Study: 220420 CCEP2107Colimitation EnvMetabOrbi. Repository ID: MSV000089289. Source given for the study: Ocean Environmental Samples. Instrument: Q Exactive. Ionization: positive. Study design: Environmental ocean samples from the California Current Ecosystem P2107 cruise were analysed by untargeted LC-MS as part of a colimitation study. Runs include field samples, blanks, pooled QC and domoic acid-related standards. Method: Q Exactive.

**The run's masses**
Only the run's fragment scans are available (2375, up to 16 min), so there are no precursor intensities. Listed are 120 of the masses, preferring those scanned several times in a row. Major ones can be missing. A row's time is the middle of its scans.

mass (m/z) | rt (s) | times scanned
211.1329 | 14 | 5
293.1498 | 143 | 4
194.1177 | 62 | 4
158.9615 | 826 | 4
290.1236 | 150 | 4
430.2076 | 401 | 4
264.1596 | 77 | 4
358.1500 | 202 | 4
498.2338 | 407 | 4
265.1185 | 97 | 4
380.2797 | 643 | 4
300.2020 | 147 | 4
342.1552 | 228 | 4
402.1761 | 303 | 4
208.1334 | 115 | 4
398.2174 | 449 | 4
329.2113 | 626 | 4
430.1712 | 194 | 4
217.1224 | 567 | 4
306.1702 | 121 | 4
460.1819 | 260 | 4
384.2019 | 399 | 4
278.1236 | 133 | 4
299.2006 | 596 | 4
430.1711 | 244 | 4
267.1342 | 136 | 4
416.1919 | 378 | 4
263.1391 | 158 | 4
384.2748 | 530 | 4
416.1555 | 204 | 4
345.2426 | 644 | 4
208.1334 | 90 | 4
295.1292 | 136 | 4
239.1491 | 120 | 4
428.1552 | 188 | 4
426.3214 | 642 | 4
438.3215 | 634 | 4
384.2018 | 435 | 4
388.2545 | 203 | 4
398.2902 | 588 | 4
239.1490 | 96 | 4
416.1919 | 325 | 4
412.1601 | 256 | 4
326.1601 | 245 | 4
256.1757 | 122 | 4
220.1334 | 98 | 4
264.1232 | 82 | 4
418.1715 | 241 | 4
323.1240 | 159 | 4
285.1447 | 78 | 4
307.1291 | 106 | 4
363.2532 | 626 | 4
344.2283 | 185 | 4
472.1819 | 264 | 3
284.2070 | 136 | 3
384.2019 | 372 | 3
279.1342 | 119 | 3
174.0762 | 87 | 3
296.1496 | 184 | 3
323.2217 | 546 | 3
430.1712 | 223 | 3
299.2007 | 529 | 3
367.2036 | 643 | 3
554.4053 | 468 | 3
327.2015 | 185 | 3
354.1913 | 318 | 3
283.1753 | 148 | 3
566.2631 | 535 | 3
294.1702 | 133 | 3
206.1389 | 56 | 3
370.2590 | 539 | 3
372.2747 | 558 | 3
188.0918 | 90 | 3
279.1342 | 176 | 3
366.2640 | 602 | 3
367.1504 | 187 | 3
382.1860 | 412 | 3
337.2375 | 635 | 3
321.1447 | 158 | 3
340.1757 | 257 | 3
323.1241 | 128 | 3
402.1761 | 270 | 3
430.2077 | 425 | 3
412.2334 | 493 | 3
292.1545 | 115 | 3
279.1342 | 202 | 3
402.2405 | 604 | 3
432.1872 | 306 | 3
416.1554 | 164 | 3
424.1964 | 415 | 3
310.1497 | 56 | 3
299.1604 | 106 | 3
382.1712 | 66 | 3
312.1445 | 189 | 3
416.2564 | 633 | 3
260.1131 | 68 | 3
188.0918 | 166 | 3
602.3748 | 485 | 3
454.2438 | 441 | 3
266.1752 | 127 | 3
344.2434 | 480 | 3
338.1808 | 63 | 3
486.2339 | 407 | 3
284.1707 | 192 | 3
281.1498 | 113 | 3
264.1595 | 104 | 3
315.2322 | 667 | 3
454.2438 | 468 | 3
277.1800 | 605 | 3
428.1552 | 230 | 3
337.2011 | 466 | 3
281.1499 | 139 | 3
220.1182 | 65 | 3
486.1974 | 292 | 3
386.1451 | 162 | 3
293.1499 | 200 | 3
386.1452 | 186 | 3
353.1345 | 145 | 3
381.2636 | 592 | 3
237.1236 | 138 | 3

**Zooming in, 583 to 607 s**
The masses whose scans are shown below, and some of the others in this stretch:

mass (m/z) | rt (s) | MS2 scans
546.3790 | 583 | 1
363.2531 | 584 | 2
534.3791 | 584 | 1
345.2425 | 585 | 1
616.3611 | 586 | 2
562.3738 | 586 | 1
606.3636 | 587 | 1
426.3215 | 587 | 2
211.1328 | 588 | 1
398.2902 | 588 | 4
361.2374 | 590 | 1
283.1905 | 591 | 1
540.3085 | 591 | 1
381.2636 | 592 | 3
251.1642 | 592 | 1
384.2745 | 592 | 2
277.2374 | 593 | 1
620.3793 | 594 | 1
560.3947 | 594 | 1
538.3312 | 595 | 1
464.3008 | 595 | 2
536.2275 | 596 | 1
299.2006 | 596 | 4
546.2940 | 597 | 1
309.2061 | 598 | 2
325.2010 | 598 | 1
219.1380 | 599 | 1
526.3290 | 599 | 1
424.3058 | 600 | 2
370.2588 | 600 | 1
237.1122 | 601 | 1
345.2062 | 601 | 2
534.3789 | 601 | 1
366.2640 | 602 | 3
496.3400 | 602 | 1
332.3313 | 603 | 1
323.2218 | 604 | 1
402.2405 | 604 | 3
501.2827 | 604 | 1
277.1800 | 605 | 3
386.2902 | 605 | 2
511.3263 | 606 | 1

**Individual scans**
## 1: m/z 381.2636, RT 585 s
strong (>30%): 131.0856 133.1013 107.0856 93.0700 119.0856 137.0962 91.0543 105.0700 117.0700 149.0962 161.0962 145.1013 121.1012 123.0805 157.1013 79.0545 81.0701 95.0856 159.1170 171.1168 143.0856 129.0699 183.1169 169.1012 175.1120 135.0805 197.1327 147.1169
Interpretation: Level 3: related to the [M+H]+ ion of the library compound, CC1C2=CC(=O)OC2(O)CC2C1C(O)CC1C(C)(CO)CCCC21C, with +C2H6 (+30.0470 Da). (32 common, 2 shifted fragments) So [M+H]+ of C22H36O5. Treat the relationship as a lead only.
Peak assignments:
- m/z 79.0545 C6H7+
- m/z 81.0701 C6H9+
- m/z 91.0543 C7H7+
- m/z 93.0700 C7H9+
- m/z 95.0856 C7H11+
- m/z 105.0700 C8H9+
- m/z 107.0856 C8H11+
- m/z 117.0700 C9H9+
- m/z 119.0856 C9H11+
- m/z 121.1012 C9H13+
- m/z 123.0805 C8H11O+
- m/z 129.0699 C10H9+
- m/z 131.0856 C10H11+
- m/z 133.1013 C10H13+
- m/z 135.0805 C9H11O+
- m/z 137.0962 C9H13O+
- m/z 143.0856 C11H11+
- m/z 145.1013 C11H13+
- m/z 147.1169 C11H15+
- m/z 149.0962 C10H13O+
- m/z 157.1013 C12H13+
- m/z 159.1170 C12H15+
- m/z 161.0962 C11H13O+
- m/z 169.1012 C13H13+
- m/z 171.1168 C13H15+
- m/z 183.1169 C14H15+

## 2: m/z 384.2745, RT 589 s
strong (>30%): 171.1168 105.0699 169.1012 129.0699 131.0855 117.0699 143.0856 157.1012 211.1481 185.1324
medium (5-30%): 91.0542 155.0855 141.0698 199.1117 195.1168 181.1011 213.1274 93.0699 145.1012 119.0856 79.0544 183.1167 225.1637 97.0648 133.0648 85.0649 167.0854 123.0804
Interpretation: C21H38NO5+; most likely C21H34O5 as [M+NH4]+. No structure assigned. (p = 0.83).
Peak assignments:
- m/z 79.0544 C6H7+
- m/z 85.0649 C5H9O+
- m/z 91.0542 C7H7+
- m/z 93.0699 C7H9+
- m/z 97.0648 C6H9O+
- m/z 105.0699 C8H9+
- m/z 117.0699 C9H9+
- m/z 119.0856 C9H11+
- m/z 123.0804 C8H11O+
- m/z 129.0699 C10H9+
- m/z 131.0855 C10H11+
- m/z 133.0648 C9H9O+
- m/z 141.0698 C11H9+
- m/z 143.0856 C11H11+
- m/z 145.1012 C11H13+
- m/z 155.0855 C12H11+
- m/z 157.1012 C12H13+
- m/z 167.0854 C13H11+
- m/z 169.1012 C13H13+
- m/z 171.1168 C13H15+
- m/z 181.1011 C14H13+
- m/z 183.1167 C14H15+
- m/z 185.1324 C14H17+
- m/z 195.1168 C15H15+
- m/z 199.1117 C14H15O+
- m/z 211.1481 C16H19+

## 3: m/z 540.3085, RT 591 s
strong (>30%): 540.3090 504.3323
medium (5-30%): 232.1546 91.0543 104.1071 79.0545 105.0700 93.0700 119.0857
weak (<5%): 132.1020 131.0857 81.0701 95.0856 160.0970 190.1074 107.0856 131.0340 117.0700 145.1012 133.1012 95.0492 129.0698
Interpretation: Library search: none. No formula scored well. Losses from the precursor: HCl to 504.3323. Small ions: 160.0970 C7H14NO3+, 132.1020 C6H14NO2+, 131.0857 C10H11+, 119.0857 C9H11+, 107.0856 C8H11+, 105.0700 C8H9+, 104.1071 C5H14NO+, 95.0856 C7H11+, 93.0700 C7H9+, 91.0543 C7H7+, 81.0701 C6H9+, 79.0545 C6H7+.

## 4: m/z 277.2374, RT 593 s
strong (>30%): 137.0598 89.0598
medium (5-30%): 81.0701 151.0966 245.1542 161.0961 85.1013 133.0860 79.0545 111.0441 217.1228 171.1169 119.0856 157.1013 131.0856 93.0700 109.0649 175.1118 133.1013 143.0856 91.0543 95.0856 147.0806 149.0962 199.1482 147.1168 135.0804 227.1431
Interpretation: C15H33O4+; most likely C15H32O4 as [M+H]+. No structure assigned.

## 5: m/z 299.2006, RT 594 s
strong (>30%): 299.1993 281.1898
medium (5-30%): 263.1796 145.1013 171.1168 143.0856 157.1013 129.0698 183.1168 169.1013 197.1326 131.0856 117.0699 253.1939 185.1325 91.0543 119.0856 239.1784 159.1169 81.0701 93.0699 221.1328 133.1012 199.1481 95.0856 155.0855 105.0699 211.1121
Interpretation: The ion is C20H27O2+. (p = 1.00).
Peak assignments:
- m/z 81.0701 C6H9+
- m/z 91.0543 C7H7+
- m/z 93.0699 C7H9+
- m/z 95.0856 C7H11+
- m/z 105.0699 C8H9+
- m/z 117.0699 C9H9+
- m/z 119.0856 C9H11+
- m/z 129.0698 C10H9+
- m/z 131.0856 C10H11+
- m/z 133.1012 C10H13+
- m/z 143.0856 C11H11+
- m/z 145.1013 C11H13+
- m/z 155.0855 C12H11+
- m/z 157.1013 C12H13+
- m/z 159.1169 C12H15+
- m/z 169.1013 C13H13+
- m/z 171.1168 C13H15+
- m/z 183.1168 C14H15+
- m/z 185.1325 C14H17+
- m/z 197.1326 C15H17+
- m/z 199.1481 C15H19+
- m/z 211.1121 C15H15O+ (C5H12O lost)
- m/z 221.1328 C17H17+
- m/z 263.1796 C20H23+ (2 H2O lost)
- m/z 281.1898 C20H25O+ (H2O lost)
- m/z 299.1993 C20H27O2+ precursor

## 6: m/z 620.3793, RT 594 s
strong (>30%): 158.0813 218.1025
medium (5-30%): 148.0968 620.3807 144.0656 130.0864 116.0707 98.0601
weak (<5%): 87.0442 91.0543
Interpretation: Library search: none. Ranked ion formulas (unconfirmed): C34H54NO9+ 0.80. Assuming C34H54NO9+: assigned product ions: 218.1025 C9H16NO5+, 158.0813 C7H12NO3+.

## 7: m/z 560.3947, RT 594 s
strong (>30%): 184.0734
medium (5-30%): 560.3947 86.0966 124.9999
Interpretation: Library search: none. Ranked ion formulas (unconfirmed): C33H54NO6+ 0.89. Small ions: 86.0966 C5H12N+.

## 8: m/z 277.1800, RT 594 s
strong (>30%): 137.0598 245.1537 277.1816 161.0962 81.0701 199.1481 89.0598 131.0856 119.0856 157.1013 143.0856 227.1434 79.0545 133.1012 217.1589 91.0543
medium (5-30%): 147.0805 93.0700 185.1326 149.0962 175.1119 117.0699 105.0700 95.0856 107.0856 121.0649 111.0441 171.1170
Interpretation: The ion is C17H25O3+. (p = 1.00).
Peak assignments:
- m/z 79.0545 C6H7+
- m/z 81.0701 C6H9+
- m/z 91.0543 C7H7+
- m/z 93.0700 C7H9+
- m/z 95.0856 C7H11+
- m/z 105.0700 C8H9+
- m/z 107.0856 C8H11+
- m/z 111.0441 C6H7O2+
- m/z 117.0699 C9H9+
- m/z 119.0856 C9H11+
- m/z 121.0649 C8H9O+
- m/z 131.0856 C10H11+
- m/z 133.1012 C10H13+
- m/z 137.0598 C8H9O2+
- m/z 143.0856 C11H11+
- m/z 147.0805 C10H11O+
- m/z 149.0962 C10H13O+
- m/z 157.1013 C12H13+
- m/z 161.0962 C11H13O+
- m/z 171.1170 C13H15+
- m/z 175.1119 C12H15O+
- m/z 185.1326 C14H17+ (C3H8O3 lost)
- m/z 199.1481 C15H19+ (C2H6O3 lost)
- m/z 217.1589 C15H21O+ (C2H4O2 lost)
- m/z 227.1434 C16H19O+
- m/z 245.1537 C16H21O2+ (CH4O lost)
- m/z 277.1816 C17H25O3+ precursor

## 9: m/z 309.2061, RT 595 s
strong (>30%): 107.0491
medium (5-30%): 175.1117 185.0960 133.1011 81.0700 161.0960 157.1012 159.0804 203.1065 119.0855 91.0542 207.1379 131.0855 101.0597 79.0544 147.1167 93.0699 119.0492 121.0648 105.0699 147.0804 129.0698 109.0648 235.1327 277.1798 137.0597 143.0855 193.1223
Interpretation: The ion is C18H29O4+. (p = 1.00).
Peak assignments:
- m/z 79.0544 C6H7+
- m/z 81.0700 C6H9+
- m/z 91.0542 C7H7+
- m/z 93.0699 C7H9+
- m/z 101.0597 C5H9O2+
- m/z 105.0699 C8H9+
- m/z 107.0491 C7H7O+
- m/z 109.0648 C7H9O+
- m/z 119.0492 C8H7O+
- m/z 119.0855 C9H11+
- m/z 121.0648 C8H9O+
- m/z 129.0698 C10H9+
- m/z 131.0855 C10H11+
- m/z 133.1011 C10H13+
- m/z 137.0597 C8H9O2+
- m/z 143.0855 C11H11+
- m/z 147.0804 C10H11O+
- m/z 147.1167 C11H15+
- m/z 157.1012 C12H13+
- m/z 159.0804 C11H11O+
- m/z 161.0960 C11H13O+
- m/z 175.1117 C12H15O+
- m/z 193.1223 C12H17O2+
- m/z 207.1379 C13H19O2+
- m/z 235.1327 C14H19O3+ (C4H10O lost)
- m/z 277.1798 C17H25O3+ (CH4O lost)

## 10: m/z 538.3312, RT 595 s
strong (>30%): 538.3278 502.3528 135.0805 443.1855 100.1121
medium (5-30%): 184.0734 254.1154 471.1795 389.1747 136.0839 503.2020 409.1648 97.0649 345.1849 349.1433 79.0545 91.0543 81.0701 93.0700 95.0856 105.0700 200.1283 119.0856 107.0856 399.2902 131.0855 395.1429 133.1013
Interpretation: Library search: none. No formula scored well. Small ions: 135.0805 C9H11O+, 133.1013 C10H13+, 131.0855 C10H11+, 119.0856 C9H11+, 107.0856 C8H11+, 105.0700 C8H9+, 100.1121 C6H14N+, 97.0649 C6H9O+, 95.0856 C7H11+, 93.0700 C7H9+, 91.0543 C7H7+, 81.0701 C6H9+, 79.0545 C6H7+.

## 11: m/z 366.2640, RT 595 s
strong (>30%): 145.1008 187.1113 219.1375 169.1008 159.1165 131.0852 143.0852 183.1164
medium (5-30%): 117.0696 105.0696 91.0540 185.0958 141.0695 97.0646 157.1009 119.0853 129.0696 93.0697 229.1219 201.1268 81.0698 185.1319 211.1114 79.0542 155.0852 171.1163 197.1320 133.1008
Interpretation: C21H36NO4+; most likely C21H32O4 as [M+NH4]+. No structure assigned. (p = 0.97).
Peak assignments:
- m/z 79.0542 C6H7+
- m/z 81.0698 C6H9+
- m/z 91.0540 C7H7+
- m/z 93.0697 C7H9+
- m/z 97.0646 C6H9O+
- m/z 105.0696 C8H9+
- m/z 117.0696 C9H9+
- m/z 119.0853 C9H11+
- m/z 129.0696 C10H9+
- m/z 131.0852 C10H11+
- m/z 133.1008 C10H13+
- m/z 141.0695 C11H9+
- m/z 143.0852 C11H11+
- m/z 145.1008 C11H13+
- m/z 155.0852 C12H11+
- m/z 157.1009 C12H13+
- m/z 159.1165 C12H15+
- m/z 169.1008 C13H13+
- m/z 171.1163 C13H15+
- m/z 183.1164 C14H15+
- m/z 185.0958 C13H13O+
- m/z 185.1319 C14H17+
- m/z 187.1113 C13H15O+
- m/z 197.1320 C15H17+
- m/z 201.1268 C14H17O+
- m/z 219.1375 C14H19O2+

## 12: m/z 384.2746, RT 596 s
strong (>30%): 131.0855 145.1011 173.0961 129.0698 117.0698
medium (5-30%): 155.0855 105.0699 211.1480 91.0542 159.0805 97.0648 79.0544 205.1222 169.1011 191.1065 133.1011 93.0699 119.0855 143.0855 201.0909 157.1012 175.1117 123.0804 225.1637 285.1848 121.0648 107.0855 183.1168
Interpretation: Best ion formula, uncertain: C21H38NO5+. (p = 0.83).
Peak assignments:
- m/z 79.0544 C6H7+
- m/z 91.0542 C7H7+
- m/z 93.0699 C7H9+
- m/z 97.0648 C6H9O+
- m/z 105.0699 C8H9+
- m/z 107.0855 C8H11+
- m/z 117.0698 C9H9+
- m/z 119.0855 C9H11+
- m/z 121.0648 C8H9O+
- m/z 123.0804 C8H11O+
- m/z 129.0698 C10H9+
- m/z 131.0855 C10H11+
- m/z 133.1011 C10H13+
- m/z 143.0855 C11H11+
- m/z 145.1011 C11H13+
- m/z 155.0855 C12H11+
- m/z 157.1012 C12H13+
- m/z 159.0805 C11H11O+
- m/z 169.1011 C13H13+
- m/z 173.0961 C12H13O+
- m/z 175.1117 C12H15O+
- m/z 183.1168 C14H15+
- m/z 191.1065 C12H15O2+
- m/z 201.0909 C13H13O2+
- m/z 205.1222 C13H17O2+
- m/z 211.1480 C16H19+
- m/z 285.1848 C19H25O2+

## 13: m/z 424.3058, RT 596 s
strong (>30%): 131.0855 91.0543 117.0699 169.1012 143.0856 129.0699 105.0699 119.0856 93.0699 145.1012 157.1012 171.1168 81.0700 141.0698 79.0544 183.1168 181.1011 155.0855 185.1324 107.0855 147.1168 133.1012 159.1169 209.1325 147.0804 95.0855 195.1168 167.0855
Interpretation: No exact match. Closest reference: cholic acid, CC(CCC(=O)O)C1CCC2C3C(O)CC4CC(O)CCC4(C)C3CC(O)C12C ([M+NH4]+ 426.3214), shifted by -2.0157 (-H2). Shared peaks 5, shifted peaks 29. So [M+NH4]+ of C24H38O5. Treat the relationship as a lead only.
Peak assignments:
- m/z 79.0544 C6H7+
- m/z 81.0700 C6H9+
- m/z 91.0543 C7H7+
- m/z 93.0699 C7H9+
- m/z 95.0855 C7H11+
- m/z 105.0699 C8H9+
- m/z 107.0855 C8H11+
- m/z 117.0699 C9H9+
- m/z 119.0856 C9H11+
- m/z 129.0699 C10H9+
- m/z 131.0855 C10H11+
- m/z 133.1012 C10H13+
- m/z 141.0698 C11H9+
- m/z 143.0856 C11H11+
- m/z 145.1012 C11H13+
- m/z 147.0804 C10H11O+
- m/z 147.1168 C11H15+
- m/z 155.0855 C12H11+
- m/z 157.1012 C12H13+
- m/z 159.1169 C12H15+
- m/z 167.0855 C13H11+
- m/z 169.1012 C13H13+
- m/z 171.1168 C13H15+
- m/z 181.1011 C14H13+
- m/z 183.1168 C14H15+
- m/z 185.1324 C14H17+
- m/z 195.1168 C15H15+
- m/z 209.1325 C16H17+

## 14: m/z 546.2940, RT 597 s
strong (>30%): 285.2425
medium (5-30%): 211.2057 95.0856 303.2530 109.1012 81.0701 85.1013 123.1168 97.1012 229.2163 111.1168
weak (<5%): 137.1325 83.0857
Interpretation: A weak lead: SQMG 14:0, C23H44O11S, [M+NH4]+. (p = 0.67).
Peak assignments:
- m/z 81.0701 C6H9+
- m/z 83.0857 C6H11+
- m/z 85.1013 C6H13+
- m/z 95.0856 C7H11+
- m/z 97.1012 C7H13+
- m/z 109.1012 C8H13+
- m/z 111.1168 C8H15+
- m/z 123.1168 C9H15+
- m/z 137.1325 C10H17+
- m/z 211.2057 C14H27O+
- m/z 229.2163 C14H29O2+
- m/z 285.2425 C17H33O3+
- m/z 303.2530 C17H35O4+

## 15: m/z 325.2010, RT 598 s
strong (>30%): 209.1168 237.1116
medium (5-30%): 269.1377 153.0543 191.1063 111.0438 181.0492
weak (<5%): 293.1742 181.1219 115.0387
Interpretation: C18H29O5+; most likely C18H28O5 as [M+H]+. No structure assigned. (p = 0.84).
Peak assignments:
- m/z 111.0438 C6H7O2+
- m/z 153.0543 C8H9O3+
- m/z 181.0492 C9H9O4+
- m/z 191.1063 C12H15O2+
- m/z 209.1168 C12H17O3+
- m/z 237.1116 C13H17O4+ (C5H12O lost)
- m/z 269.1377 C14H21O5+ (C4H8 lost)
- m/z 293.1742 C17H25O4+ (CH4O lost)

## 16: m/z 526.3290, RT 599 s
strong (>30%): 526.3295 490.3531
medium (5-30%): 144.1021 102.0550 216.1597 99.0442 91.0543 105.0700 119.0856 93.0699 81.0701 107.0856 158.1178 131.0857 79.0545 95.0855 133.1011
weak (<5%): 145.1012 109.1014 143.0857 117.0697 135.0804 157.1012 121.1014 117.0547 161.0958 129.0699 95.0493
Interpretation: Best ion formula, uncertain: C28H49NO6P+. This ion alone may not settle the call.

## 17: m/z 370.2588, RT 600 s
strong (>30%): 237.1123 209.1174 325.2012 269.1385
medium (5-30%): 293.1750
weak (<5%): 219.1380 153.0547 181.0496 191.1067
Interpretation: Best ion formula, uncertain: C20H36NO5+. (p = 0.58).
Peak assignments:
- m/z 209.1174 C12H17O3+
- m/z 269.1385 C14H21O5+
- m/z 293.1750 C17H25O4+
- m/z 325.2012 C18H29O5+ (C2H7N lost)

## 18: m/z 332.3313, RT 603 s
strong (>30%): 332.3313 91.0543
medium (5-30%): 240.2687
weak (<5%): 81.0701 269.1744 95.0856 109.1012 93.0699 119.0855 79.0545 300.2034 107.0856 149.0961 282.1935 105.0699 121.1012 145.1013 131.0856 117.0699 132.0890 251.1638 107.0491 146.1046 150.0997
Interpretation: Likely Benzyl-dimethyl-tetradecylammonium, CCCCCCCCCCCCCC[N+](C)(C)Cc1ccccc1 or a close isomer (C23H42N, [M]+). (p = 0.89).
Peak assignments:
- m/z 79.0545 C6H7+
- m/z 81.0701 C6H9+
- m/z 91.0543 C7H7+
- m/z 93.0699 C7H9+
- m/z 95.0856 C7H11+
- m/z 107.0856 C8H11+
- m/z 109.1012 C8H13+
- m/z 119.0855 C9H11+
- m/z 240.2687 C16H34N+ (C7H8 lost)
- m/z 332.3313 C23H42N+ precursor

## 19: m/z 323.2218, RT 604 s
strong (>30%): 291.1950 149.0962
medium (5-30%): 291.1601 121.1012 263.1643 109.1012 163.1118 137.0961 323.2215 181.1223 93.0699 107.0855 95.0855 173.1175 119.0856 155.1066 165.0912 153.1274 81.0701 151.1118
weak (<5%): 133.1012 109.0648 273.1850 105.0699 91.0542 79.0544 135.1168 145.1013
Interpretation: A weak lead: FA 18:4;O2 methyl ester, C19H30O4, [M+H]+. (p = 0.55).
Peak assignments:
- m/z 81.0701 C6H9+
- m/z 93.0699 C7H9+
- m/z 95.0855 C7H11+
- m/z 107.0855 C8H11+
- m/z 109.0648 C7H9O+
- m/z 109.1012 C8H13+
- m/z 119.0856 C9H11+
- m/z 121.1012 C9H13+
- m/z 133.1012 C10H13+
- m/z 137.0961 C9H13O+
- m/z 149.0962 C10H13O+
- m/z 151.1118 C10H15O+
- m/z 153.1274 C10H17O+
- m/z 155.1066 C9H15O2+
- m/z 163.1118 C11H15O+
- m/z 165.0912 C10H13O2+
- m/z 173.1175 C9H17O3+
- m/z 181.1223 C11H17O2+
- m/z 263.1643 C16H23O3+ (C3H8O lost)
- m/z 273.1850 C18H25O2+
- m/z 291.1950 C18H27O3+ (CH4O lost)
- m/z 323.2215 C19H31O4+ precursor

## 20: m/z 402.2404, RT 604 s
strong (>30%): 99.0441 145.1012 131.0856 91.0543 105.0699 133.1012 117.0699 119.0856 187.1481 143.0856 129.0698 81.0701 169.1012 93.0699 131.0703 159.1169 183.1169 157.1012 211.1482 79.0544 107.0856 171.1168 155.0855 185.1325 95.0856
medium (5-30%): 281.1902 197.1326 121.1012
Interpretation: Best ion formula, uncertain: C21H37ClNO4+. This ion alone may not settle the call. (p = 0.87).
Peak assignments:
- m/z 79.0544 C6H7+
- m/z 81.0701 C6H9+
- m/z 91.0543 C7H7+
- m/z 93.0699 C7H9+
- m/z 95.0856 C7H11+
- m/z 99.0441 C5H7O2+
- m/z 105.0699 C8H9+
- m/z 107.0856 C8H11+
- m/z 117.0699 C9H9+
- m/z 119.0856 C9H11+
- m/z 121.1012 C9H13+
- m/z 129.0698 C10H9+
- m/z 131.0703 C6H11O3+
- m/z 131.0856 C10H11+
- m/z 133.1012 C10H13+
- m/z 143.0856 C11H11+
- m/z 145.1012 C11H13+
- m/z 155.0855 C12H11+
- m/z 157.1012 C12H13+
- m/z 159.1169 C12H15+
- m/z 169.1012 C13H13+
- m/z 171.1168 C13H15+
- m/z 183.1169 C14H15+
- m/z 185.1325 C14H17+
- m/z 187.1481 C14H19+
- m/z 197.1326 C15H17+
- m/z 211.1482 C16H19+
- m/z 281.1902 C17H28ClN+•

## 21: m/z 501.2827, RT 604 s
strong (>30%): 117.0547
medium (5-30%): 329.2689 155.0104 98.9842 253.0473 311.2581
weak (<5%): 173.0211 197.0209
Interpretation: A weak lead: LPG 16:0;O, C22H45O10P, [M+H]+. (p = 0.63).
Peak assignments:
- m/z 98.9842 H4O4P+
- m/z 117.0547 C5H9O3+
- m/z 155.0104 C3H8O5P+
- m/z 173.0211 C3H10O6P+
- m/z 197.0209 C5H10O6P+
- m/z 253.0473 C8H14O7P+
- m/z 311.2581 C19H35O3+
- m/z 329.2689 C19H37O4+

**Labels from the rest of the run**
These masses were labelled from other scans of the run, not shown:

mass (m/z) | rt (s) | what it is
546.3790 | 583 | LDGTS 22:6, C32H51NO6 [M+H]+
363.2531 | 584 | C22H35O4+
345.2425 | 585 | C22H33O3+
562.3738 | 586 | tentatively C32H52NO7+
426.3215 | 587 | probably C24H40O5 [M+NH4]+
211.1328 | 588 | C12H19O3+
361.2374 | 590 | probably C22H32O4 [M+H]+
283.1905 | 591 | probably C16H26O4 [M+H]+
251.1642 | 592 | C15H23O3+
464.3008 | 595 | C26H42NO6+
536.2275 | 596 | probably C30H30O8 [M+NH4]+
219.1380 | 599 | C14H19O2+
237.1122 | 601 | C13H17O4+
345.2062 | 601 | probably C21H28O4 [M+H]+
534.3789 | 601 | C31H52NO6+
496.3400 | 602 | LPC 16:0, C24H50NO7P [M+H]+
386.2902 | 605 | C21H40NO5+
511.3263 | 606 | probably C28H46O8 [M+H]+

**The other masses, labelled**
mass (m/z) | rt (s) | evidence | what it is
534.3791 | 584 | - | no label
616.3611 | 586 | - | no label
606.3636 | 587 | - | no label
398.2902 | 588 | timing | probably [M+NH4]+ of the molecule that gives 381.2636 (C22H36O5)
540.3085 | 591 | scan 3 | no label
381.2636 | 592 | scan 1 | probably C22H36O5 [M+H]+
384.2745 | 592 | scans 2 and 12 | probably C21H34O5 [M+NH4]+
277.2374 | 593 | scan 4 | probably C15H32O4 [M+H]+
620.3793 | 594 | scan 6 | no label
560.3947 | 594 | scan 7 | no label
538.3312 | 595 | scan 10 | no label
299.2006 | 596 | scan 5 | C20H27O2+
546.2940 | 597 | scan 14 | tentatively SQMG 14:0, C23H44O11S [M+NH4]+
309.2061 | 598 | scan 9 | C18H29O4+
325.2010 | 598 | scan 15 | probably C18H28O5 [M+H]+
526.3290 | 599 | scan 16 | tentatively C28H49NO6P+
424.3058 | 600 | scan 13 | probably C24H38O5 [M+NH4]+
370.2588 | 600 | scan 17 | tentatively C20H36NO5+
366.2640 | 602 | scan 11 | probably C21H32O4 [M+NH4]+
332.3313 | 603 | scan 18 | likely Benzyl-dimethyl-tetradecylammonium or an isomer, C23H42N [M]+, usually a lab contaminant
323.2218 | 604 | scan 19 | tentatively FA 18:4;O2 methyl ester, C19H30O4 [M+H]+
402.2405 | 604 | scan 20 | tentatively C21H37ClNO4+
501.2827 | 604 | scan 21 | tentatively LPG 16:0;O, C22H45O10P [M+H]+
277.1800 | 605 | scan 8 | C17H25O3+

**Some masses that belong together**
- At 592 s, 2 masses probably come from one molecule, C22H36O5: 381.2636 [M+H]+ and 398.2902 [M+NH4]+.